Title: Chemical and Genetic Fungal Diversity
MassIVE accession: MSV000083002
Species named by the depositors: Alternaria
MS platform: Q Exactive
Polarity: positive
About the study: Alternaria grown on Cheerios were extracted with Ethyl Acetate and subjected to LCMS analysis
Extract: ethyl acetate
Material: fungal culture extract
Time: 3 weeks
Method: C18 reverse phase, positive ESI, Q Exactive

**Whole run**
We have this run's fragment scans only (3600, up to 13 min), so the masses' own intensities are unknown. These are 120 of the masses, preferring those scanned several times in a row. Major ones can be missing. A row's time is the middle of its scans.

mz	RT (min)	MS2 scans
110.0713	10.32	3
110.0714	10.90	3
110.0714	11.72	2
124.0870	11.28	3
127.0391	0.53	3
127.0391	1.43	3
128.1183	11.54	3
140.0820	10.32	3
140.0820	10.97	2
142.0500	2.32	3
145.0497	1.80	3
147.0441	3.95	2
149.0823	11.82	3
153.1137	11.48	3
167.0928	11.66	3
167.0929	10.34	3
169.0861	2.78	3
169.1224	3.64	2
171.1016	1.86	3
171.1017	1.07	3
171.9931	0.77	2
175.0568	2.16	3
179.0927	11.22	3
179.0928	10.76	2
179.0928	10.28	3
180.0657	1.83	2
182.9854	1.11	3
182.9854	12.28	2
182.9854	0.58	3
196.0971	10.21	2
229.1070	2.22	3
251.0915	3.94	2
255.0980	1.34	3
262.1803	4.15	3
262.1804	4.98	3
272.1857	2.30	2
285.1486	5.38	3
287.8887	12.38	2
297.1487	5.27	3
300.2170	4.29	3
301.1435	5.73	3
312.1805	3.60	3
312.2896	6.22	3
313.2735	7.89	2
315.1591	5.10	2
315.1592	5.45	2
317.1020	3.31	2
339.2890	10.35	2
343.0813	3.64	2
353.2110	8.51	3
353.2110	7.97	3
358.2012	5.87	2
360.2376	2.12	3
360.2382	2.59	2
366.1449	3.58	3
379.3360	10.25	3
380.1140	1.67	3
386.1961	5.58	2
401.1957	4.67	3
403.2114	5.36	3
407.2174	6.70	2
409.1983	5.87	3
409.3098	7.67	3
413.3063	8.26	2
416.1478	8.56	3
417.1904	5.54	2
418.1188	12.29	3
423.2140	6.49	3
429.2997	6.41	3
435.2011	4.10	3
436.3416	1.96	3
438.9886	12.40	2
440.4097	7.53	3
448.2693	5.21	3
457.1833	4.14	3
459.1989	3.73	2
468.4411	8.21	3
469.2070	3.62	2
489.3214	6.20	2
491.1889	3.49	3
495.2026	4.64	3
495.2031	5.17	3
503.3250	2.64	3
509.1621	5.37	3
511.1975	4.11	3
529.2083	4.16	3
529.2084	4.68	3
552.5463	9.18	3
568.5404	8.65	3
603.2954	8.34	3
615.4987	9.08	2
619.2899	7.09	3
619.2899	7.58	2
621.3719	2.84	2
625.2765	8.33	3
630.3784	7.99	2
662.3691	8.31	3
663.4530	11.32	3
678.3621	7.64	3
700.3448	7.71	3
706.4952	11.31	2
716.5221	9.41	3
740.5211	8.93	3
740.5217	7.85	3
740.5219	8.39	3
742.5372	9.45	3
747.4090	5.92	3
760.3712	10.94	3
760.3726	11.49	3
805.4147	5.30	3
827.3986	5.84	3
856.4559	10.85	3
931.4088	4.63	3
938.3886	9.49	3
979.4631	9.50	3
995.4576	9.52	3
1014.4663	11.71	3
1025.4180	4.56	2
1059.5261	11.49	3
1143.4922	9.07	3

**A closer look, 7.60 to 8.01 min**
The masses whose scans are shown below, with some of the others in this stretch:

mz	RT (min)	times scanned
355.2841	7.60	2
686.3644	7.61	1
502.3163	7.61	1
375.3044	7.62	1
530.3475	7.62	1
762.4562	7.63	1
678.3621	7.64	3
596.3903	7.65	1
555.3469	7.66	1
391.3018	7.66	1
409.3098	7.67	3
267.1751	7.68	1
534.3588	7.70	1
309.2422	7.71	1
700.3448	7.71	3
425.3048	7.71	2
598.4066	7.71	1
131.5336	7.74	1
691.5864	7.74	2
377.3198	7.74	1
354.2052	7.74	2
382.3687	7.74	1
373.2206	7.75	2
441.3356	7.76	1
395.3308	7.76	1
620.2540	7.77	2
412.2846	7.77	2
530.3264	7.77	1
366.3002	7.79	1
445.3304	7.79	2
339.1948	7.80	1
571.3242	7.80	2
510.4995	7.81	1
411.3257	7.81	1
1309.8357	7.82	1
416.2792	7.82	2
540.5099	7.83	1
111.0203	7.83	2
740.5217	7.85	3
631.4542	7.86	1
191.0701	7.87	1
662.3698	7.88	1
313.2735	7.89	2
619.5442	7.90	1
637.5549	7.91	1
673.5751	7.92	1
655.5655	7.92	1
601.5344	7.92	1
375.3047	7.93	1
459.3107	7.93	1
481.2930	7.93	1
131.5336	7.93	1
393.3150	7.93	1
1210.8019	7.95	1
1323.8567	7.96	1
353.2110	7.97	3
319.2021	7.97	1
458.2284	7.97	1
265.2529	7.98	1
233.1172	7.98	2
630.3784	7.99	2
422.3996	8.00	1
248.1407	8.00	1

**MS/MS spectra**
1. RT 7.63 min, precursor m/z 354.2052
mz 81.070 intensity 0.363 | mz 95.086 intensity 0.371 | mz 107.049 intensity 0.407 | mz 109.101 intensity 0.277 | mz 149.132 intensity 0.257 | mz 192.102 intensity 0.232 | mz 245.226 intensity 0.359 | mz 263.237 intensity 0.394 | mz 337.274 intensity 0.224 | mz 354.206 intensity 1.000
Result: Fragments with one fitting formula: 149.132 C11H17+, 109.101 C8H13+, 107.049 C7H7O+, 95.086 C7H11+, 81.070 C6H9+. No formula scored well. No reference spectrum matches.

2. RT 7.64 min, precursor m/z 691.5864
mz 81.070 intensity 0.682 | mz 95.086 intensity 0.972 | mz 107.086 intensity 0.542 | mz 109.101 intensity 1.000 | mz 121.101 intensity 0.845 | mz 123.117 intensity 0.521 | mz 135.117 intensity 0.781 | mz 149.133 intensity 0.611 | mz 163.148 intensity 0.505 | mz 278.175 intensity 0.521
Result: Fragments with one fitting formula: 135.117 C10H15+, 121.101 C9H13+, 109.101 C8H13+, 95.086 C7H11+, 81.070 C6H9+. Candidate ion formulas, none certain: C43H79O6+, score 0.87. If right, neutral C43H78O6, [M+H]+. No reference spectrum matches. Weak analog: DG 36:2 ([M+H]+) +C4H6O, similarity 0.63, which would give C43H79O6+.

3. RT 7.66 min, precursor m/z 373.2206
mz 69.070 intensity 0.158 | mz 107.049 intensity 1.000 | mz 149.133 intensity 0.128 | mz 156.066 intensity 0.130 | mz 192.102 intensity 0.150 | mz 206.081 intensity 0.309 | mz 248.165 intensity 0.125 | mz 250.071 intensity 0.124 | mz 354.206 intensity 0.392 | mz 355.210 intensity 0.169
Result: Fragments with one fitting formula: 156.066 C7H10NO3+, 149.133 C11H17+, 107.049 C7H7O+, 69.070 C5H9+. No formula scored well. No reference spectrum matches.

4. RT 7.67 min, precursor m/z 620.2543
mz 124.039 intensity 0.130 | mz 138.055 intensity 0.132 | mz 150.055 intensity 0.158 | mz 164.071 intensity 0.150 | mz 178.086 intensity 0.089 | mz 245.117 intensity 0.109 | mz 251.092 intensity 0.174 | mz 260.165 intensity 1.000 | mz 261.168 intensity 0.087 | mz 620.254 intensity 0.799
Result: Fragments with one fitting formula: 138.055 C7H8NO2+, 124.039 C6H6NO2+. Candidate ion formulas, none certain: C27H42NO15+, score 0.81. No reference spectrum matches.

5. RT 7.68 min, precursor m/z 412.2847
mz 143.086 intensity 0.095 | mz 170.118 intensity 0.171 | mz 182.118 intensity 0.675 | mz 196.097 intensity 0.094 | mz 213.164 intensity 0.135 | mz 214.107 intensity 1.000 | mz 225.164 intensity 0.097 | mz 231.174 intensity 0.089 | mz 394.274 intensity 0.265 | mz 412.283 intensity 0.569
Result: Precursor loses H2O to 394.274. The ion is C26H38NO3+.

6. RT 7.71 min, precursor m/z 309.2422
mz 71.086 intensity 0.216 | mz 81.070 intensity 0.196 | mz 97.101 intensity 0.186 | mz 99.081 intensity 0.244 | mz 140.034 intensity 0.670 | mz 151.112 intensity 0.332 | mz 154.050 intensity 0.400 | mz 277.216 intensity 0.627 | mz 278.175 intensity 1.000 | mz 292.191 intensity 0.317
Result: Precursor loses CH4O to 277.216. The ion is C19H33O3+.

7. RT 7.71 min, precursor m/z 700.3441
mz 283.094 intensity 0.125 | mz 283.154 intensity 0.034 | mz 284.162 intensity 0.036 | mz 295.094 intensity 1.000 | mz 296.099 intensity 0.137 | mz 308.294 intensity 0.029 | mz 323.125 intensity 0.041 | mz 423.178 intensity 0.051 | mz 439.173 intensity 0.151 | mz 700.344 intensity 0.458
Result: No formula scored well. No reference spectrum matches.

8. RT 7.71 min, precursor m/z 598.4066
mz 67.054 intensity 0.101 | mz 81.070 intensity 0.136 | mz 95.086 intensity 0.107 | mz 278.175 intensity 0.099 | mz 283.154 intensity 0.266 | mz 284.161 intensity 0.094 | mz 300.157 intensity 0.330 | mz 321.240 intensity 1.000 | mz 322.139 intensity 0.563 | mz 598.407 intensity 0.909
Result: Fragments with one fitting formula: 95.086 C7H11+, 81.070 C6H9+, 67.054 C5H7+. Candidate ion formulas, none certain: C31H56N3O8+, score 0.09. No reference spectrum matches.

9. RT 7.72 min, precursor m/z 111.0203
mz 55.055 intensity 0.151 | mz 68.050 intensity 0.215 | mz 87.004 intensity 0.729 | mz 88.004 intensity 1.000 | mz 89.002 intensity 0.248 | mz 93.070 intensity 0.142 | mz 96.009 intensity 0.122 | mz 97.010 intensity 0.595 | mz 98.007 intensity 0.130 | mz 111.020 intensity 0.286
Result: No formula scored well. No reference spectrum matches.

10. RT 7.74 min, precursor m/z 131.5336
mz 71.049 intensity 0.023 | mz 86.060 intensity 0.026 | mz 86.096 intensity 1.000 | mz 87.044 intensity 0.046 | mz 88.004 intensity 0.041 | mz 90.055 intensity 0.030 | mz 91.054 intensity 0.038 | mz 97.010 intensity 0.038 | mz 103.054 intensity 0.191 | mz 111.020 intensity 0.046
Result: No formula scored well. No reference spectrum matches.

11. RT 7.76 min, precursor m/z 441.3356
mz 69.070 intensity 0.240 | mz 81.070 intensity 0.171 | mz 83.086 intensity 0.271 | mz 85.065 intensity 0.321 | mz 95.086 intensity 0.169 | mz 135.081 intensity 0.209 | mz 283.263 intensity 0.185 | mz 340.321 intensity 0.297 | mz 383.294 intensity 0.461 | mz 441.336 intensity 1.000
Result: C29H45O3+; most likely C29H44O3 as [M+H]+. No structure assigned.

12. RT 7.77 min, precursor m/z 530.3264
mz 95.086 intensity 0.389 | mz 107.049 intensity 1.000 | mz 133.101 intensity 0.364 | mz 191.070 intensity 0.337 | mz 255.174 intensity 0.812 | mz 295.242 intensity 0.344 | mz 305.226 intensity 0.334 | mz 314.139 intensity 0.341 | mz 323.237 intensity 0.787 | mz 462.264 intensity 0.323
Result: Precursor loses C5H8 to 462.264. C34H44NO4+; most likely C34H43NO4 as [M+H]+. No structure assigned.

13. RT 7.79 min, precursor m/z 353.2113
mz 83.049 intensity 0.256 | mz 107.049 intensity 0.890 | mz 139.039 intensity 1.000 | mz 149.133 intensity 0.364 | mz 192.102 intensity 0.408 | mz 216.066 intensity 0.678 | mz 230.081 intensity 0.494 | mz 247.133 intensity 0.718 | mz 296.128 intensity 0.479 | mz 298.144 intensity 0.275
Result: C23H29O3+; most likely C23H28O3 as [M+H]+. No structure assigned.
Candidates for C23H28O3 [M+H]+, with the chance of each:
Citreoviripyrone A, COc1cc(=O)oc(C=CC=CC2C(C)C3(C)C=C(C)C=C(C)C23)c1C: 0.12
Citreomontanin, CC=C(C)C=C(C)C=C(C)C=CC=CC=Cc1oc(=O)cc(OC)c1C: 0.04
something else: 0.84

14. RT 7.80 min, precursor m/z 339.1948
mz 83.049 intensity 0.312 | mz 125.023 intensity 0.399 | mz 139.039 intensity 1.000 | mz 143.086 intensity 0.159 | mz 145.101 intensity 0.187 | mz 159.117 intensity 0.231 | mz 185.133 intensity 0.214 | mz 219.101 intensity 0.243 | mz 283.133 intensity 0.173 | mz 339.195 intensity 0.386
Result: Precursor loses C4H8 to 283.133. Tentative composition C22H27O3+.

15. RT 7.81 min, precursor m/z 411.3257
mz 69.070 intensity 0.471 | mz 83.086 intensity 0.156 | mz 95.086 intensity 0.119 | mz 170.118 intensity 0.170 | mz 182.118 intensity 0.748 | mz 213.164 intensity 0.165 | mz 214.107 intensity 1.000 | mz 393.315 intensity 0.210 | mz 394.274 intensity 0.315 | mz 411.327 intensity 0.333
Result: Precursor loses H2O to 393.315. The ion is C28H43O2+. This scan alone may not settle the call. Much of the strong signal is not assigned to this ion.

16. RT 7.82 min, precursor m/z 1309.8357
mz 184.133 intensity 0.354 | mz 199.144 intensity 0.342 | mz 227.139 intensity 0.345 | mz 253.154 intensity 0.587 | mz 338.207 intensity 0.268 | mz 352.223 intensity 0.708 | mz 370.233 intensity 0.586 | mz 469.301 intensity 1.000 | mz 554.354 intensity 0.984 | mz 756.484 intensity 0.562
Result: No formula scored well. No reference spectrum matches.

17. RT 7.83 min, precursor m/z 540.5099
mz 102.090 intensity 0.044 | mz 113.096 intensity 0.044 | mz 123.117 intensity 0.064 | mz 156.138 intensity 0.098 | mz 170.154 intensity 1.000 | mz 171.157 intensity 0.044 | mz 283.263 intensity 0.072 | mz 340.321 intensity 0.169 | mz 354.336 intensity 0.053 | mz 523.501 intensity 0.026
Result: Tentative composition C32H66N3O3+.

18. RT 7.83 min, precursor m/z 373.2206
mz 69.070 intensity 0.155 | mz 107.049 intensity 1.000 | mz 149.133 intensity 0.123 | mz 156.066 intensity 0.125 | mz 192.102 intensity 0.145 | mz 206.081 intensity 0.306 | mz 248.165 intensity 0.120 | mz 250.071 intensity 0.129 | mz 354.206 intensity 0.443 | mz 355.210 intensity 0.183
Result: Fragments with one fitting formula: 156.066 C7H10NO3+, 149.133 C11H17+, 107.049 C7H7O+, 69.070 C5H9+. No formula scored well. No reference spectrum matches.

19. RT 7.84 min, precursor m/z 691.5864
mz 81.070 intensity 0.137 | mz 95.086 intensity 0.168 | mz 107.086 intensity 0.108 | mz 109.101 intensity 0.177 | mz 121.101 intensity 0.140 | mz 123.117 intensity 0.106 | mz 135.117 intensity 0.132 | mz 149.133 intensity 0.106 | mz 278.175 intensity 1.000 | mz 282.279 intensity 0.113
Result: Fragments with one fitting formula: 135.117 C10H15+, 121.101 C9H13+, 109.101 C8H13+, 95.086 C7H11+, 81.070 C6H9+. No formula scored well. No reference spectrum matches.

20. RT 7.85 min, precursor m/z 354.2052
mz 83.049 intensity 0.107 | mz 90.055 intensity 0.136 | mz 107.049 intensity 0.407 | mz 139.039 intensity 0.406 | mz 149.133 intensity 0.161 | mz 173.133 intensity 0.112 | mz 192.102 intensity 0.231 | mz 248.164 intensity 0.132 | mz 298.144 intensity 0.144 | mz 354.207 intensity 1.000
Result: Tentative composition C22H28NO3+. This scan alone may not settle the call.

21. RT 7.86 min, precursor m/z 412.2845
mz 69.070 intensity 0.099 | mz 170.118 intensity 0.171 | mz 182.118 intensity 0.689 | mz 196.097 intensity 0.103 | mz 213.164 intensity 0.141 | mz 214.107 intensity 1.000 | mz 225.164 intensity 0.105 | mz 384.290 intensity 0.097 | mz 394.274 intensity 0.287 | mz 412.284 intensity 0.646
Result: Precursor loses H2O to 394.274. The ion is C26H38NO3+.

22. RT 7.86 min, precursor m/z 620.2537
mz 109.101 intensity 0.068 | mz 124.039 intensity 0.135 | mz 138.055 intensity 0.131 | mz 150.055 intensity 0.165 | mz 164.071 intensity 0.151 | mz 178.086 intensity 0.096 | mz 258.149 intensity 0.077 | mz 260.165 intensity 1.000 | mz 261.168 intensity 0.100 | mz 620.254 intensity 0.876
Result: Fragments with one fitting formula: 138.055 C7H8NO2+, 124.039 C6H6NO2+, 109.101 C8H13+. Candidate ion formulas, none certain: C27H42NO15+, score 0.45. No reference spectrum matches.

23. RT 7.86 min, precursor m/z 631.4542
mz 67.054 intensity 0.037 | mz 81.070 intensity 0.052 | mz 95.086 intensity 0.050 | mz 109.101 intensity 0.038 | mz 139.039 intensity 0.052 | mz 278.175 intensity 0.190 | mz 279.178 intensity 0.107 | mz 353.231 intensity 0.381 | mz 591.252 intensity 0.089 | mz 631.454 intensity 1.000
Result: Tentative composition C36H64NaO7+.

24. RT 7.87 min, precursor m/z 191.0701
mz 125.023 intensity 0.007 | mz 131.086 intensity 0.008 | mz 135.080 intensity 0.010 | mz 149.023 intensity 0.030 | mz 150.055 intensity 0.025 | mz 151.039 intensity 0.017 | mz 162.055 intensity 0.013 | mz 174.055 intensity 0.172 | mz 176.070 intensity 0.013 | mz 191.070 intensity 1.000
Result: Likely calcium adduct ion: CaC5H15N2O3+.

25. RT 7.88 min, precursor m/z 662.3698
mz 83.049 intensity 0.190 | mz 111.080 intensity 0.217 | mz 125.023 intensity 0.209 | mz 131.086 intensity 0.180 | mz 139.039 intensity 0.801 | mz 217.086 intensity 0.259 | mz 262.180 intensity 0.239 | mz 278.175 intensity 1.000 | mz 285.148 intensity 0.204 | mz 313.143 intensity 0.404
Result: Fragments with one fitting formula: 139.039 C7H7O3+, 131.086 C10H11+, 125.023 C6H5O3+, 111.080 C7H11O+, 83.049 C5H7O+. Candidate ion formulas, none certain: C39H52NO8+, score 0.28. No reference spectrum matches.

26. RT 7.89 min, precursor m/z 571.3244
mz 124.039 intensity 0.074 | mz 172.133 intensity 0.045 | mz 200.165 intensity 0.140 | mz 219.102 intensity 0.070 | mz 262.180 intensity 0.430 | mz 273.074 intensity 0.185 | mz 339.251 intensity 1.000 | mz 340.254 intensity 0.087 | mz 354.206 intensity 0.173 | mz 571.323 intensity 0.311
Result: Fragments with one fitting formula: 124.039 C6H6NO2+. No formula scored well. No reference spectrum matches.

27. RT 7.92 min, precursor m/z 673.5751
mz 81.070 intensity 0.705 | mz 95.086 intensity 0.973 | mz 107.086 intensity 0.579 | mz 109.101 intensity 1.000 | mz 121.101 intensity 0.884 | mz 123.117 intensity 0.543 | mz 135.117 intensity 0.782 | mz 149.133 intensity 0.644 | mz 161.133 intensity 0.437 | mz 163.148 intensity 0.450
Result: Fragments with one fitting formula: 135.117 C10H15+, 121.101 C9H13+, 109.101 C8H13+, 95.086 C7H11+, 81.070 C6H9+. Candidate ion formulas, none certain: C43H77O5+, score 0.60. If right, neutral C43H76O5, [M+H]+. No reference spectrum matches.

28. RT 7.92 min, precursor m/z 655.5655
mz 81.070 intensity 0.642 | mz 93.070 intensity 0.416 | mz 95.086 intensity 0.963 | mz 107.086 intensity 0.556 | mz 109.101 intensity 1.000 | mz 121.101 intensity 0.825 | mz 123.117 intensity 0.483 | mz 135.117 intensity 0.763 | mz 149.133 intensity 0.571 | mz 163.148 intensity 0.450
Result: Fragments with one fitting formula: 135.117 C10H15+, 121.101 C9H13+, 109.101 C8H13+, 95.086 C7H11+, 81.070 C6H9+. Candidate ion formulas, none certain: C43H75O4+, score 0.85. If right, neutral C43H74O4, [M+H]+. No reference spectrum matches.

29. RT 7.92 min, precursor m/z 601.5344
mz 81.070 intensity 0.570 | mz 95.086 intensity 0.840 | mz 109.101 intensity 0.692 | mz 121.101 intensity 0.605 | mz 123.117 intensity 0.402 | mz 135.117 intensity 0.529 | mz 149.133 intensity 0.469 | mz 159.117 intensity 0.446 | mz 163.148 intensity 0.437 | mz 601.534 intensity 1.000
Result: Fragments with one fitting formula: 135.117 C10H15+, 121.101 C9H13+, 109.101 C8H13+, 95.086 C7H11+, 81.070 C6H9+. Candidate ion formulas, none certain: C43H69O+, score 0.87. If right, neutral C43H68O, [M+H]+. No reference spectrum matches.

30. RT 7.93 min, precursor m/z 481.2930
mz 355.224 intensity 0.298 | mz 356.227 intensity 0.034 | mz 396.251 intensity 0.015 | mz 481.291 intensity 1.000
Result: C28H42NaO5+; most likely C28H42O5 as [M+Na]+. No structure assigned.

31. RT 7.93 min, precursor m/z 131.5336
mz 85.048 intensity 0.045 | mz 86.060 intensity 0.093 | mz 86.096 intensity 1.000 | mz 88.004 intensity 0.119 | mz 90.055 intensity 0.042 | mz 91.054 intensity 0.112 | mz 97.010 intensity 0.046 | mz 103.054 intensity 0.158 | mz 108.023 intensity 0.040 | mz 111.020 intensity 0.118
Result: No formula scored well. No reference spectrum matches.

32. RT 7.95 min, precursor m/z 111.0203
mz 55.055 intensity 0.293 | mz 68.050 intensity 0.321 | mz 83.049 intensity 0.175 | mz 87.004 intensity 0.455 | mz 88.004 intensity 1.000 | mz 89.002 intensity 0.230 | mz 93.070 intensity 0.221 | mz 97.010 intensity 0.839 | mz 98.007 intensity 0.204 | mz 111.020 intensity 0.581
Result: No formula scored well. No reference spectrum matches.

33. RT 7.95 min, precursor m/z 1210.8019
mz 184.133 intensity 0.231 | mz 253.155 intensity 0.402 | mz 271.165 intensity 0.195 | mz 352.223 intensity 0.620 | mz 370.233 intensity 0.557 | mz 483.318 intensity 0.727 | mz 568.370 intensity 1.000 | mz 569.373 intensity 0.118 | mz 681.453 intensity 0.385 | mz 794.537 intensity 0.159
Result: No formula scored well. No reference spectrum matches.

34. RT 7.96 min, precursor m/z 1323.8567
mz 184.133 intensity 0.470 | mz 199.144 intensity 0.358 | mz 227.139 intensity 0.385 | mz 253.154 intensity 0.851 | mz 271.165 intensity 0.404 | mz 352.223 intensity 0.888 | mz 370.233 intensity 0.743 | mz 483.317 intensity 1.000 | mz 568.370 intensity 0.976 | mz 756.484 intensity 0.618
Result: No formula scored well. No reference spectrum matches.

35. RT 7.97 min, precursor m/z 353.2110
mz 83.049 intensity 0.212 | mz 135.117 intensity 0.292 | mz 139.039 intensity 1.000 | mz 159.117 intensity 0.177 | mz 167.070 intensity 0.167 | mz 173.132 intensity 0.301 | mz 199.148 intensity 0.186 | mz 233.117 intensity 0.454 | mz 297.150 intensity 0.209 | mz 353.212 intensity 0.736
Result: Precursor loses C4H8 to 297.150. C23H29O3+; most likely C23H28O3 as [M+H]+. No structure assigned.
Candidates for C23H28O3 [M+H]+, with the chance of each:
Citreoviripyrone A, COc1cc(=O)oc(C=CC=CC2C(C)C3(C)C=C(C)C=C(C)C23)c1C: 0.20
Citreomontanin, CC=C(C)C=C(C)C=C(C)C=CC=CC=Cc1oc(=O)cc(OC)c1C: 0.18
something else: 0.62

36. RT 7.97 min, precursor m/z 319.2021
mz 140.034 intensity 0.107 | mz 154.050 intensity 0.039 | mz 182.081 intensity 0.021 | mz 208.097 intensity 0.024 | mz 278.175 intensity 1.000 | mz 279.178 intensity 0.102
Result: Fragments with one fitting formula: 140.034 C6H6NO3+. Candidate ion formulas, none certain: C18H27N2O3+, score 0.76. If right, neutral C18H26N2O3, [M+H]+. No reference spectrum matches.

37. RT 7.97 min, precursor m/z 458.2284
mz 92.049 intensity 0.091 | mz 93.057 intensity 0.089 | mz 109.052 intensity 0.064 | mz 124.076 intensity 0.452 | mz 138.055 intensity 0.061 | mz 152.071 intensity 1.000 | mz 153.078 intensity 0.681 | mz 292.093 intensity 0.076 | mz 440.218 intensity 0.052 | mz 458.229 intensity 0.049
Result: C24H32N3O6+; most likely C24H31N3O6 as [M+H]+. No structure assigned.

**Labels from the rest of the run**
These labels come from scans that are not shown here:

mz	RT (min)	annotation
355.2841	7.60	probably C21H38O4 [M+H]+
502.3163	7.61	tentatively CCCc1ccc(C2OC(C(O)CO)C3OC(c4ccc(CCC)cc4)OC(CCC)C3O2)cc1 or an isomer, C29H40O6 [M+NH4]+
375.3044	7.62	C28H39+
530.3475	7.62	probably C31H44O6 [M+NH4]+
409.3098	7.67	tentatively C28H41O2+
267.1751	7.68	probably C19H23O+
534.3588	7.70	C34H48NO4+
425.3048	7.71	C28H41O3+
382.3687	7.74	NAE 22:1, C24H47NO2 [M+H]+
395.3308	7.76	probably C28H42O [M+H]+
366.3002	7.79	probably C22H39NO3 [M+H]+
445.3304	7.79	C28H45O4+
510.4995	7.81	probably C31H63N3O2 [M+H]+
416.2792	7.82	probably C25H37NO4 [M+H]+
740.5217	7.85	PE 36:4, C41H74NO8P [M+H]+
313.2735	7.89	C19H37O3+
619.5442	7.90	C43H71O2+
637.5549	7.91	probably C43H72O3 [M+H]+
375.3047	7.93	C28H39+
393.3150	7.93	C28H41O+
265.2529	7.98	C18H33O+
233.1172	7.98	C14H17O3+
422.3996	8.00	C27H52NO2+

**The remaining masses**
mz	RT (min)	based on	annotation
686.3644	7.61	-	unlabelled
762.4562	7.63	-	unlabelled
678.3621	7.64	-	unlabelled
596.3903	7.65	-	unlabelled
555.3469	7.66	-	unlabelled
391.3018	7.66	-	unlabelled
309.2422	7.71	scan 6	C19H33O3+
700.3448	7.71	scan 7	unlabelled
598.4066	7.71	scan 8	unlabelled
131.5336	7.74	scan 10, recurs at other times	unlabelled (perhaps background, or a peak's tail)
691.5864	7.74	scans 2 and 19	unlabelled
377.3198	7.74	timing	probably [M+H-H2O]+ of the molecule that gives 395.3308 (C28H42O)
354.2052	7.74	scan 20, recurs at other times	tentatively C22H28NO3+ (perhaps background, or a peak's tail)
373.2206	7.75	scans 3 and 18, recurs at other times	unlabelled (perhaps background, or a peak's tail)
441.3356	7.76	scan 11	probably C29H44O3 [M+H]+
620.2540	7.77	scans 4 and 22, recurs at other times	unlabelled (perhaps background, or a peak's tail)
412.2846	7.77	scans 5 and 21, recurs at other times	C26H38NO3+ (perhaps background, or a peak's tail)
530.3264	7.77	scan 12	probably C34H43NO4 [M+H]+
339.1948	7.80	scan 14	tentatively C22H27O3+
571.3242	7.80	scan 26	unlabelled
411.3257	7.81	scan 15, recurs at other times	probably C28H43O2+ (the spectrum may be mixed) (perhaps background, or a peak's tail)
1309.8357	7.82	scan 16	unlabelled
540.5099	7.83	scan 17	tentatively C32H66N3O3+
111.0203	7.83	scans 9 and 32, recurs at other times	unlabelled (perhaps background, or a peak's tail)
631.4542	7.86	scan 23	tentatively C36H64NaO7+
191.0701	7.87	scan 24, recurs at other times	probably a calcium adduct ion (perhaps background, or a peak's tail)
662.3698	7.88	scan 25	unlabelled
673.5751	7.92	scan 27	unlabelled
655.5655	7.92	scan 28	unlabelled
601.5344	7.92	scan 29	unlabelled
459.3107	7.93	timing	probably [M+H]+ of the molecule that gives 481.2930 (C28H42O5)
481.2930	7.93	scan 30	probably C28H42O5 [M+Na]+
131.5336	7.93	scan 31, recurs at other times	unlabelled (perhaps background, or a peak's tail)
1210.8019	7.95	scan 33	unlabelled
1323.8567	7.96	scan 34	unlabelled
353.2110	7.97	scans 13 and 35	probably C23H28O3 [M+H]+
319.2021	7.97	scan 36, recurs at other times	unlabelled (perhaps background, or a peak's tail)
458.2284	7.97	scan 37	probably C24H31N3O6 [M+H]+
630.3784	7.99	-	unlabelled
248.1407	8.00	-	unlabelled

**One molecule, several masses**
- At 7.76 min, 2 masses probably come from one molecule, C28H42O: 395.3308 [M+H]+ and 377.3198 [M+H-H2O]+.
- At 7.93 min, 2 masses probably come from one molecule, C28H42O5: 481.2930 [M+Na]+ and 459.3107 [M+H]+.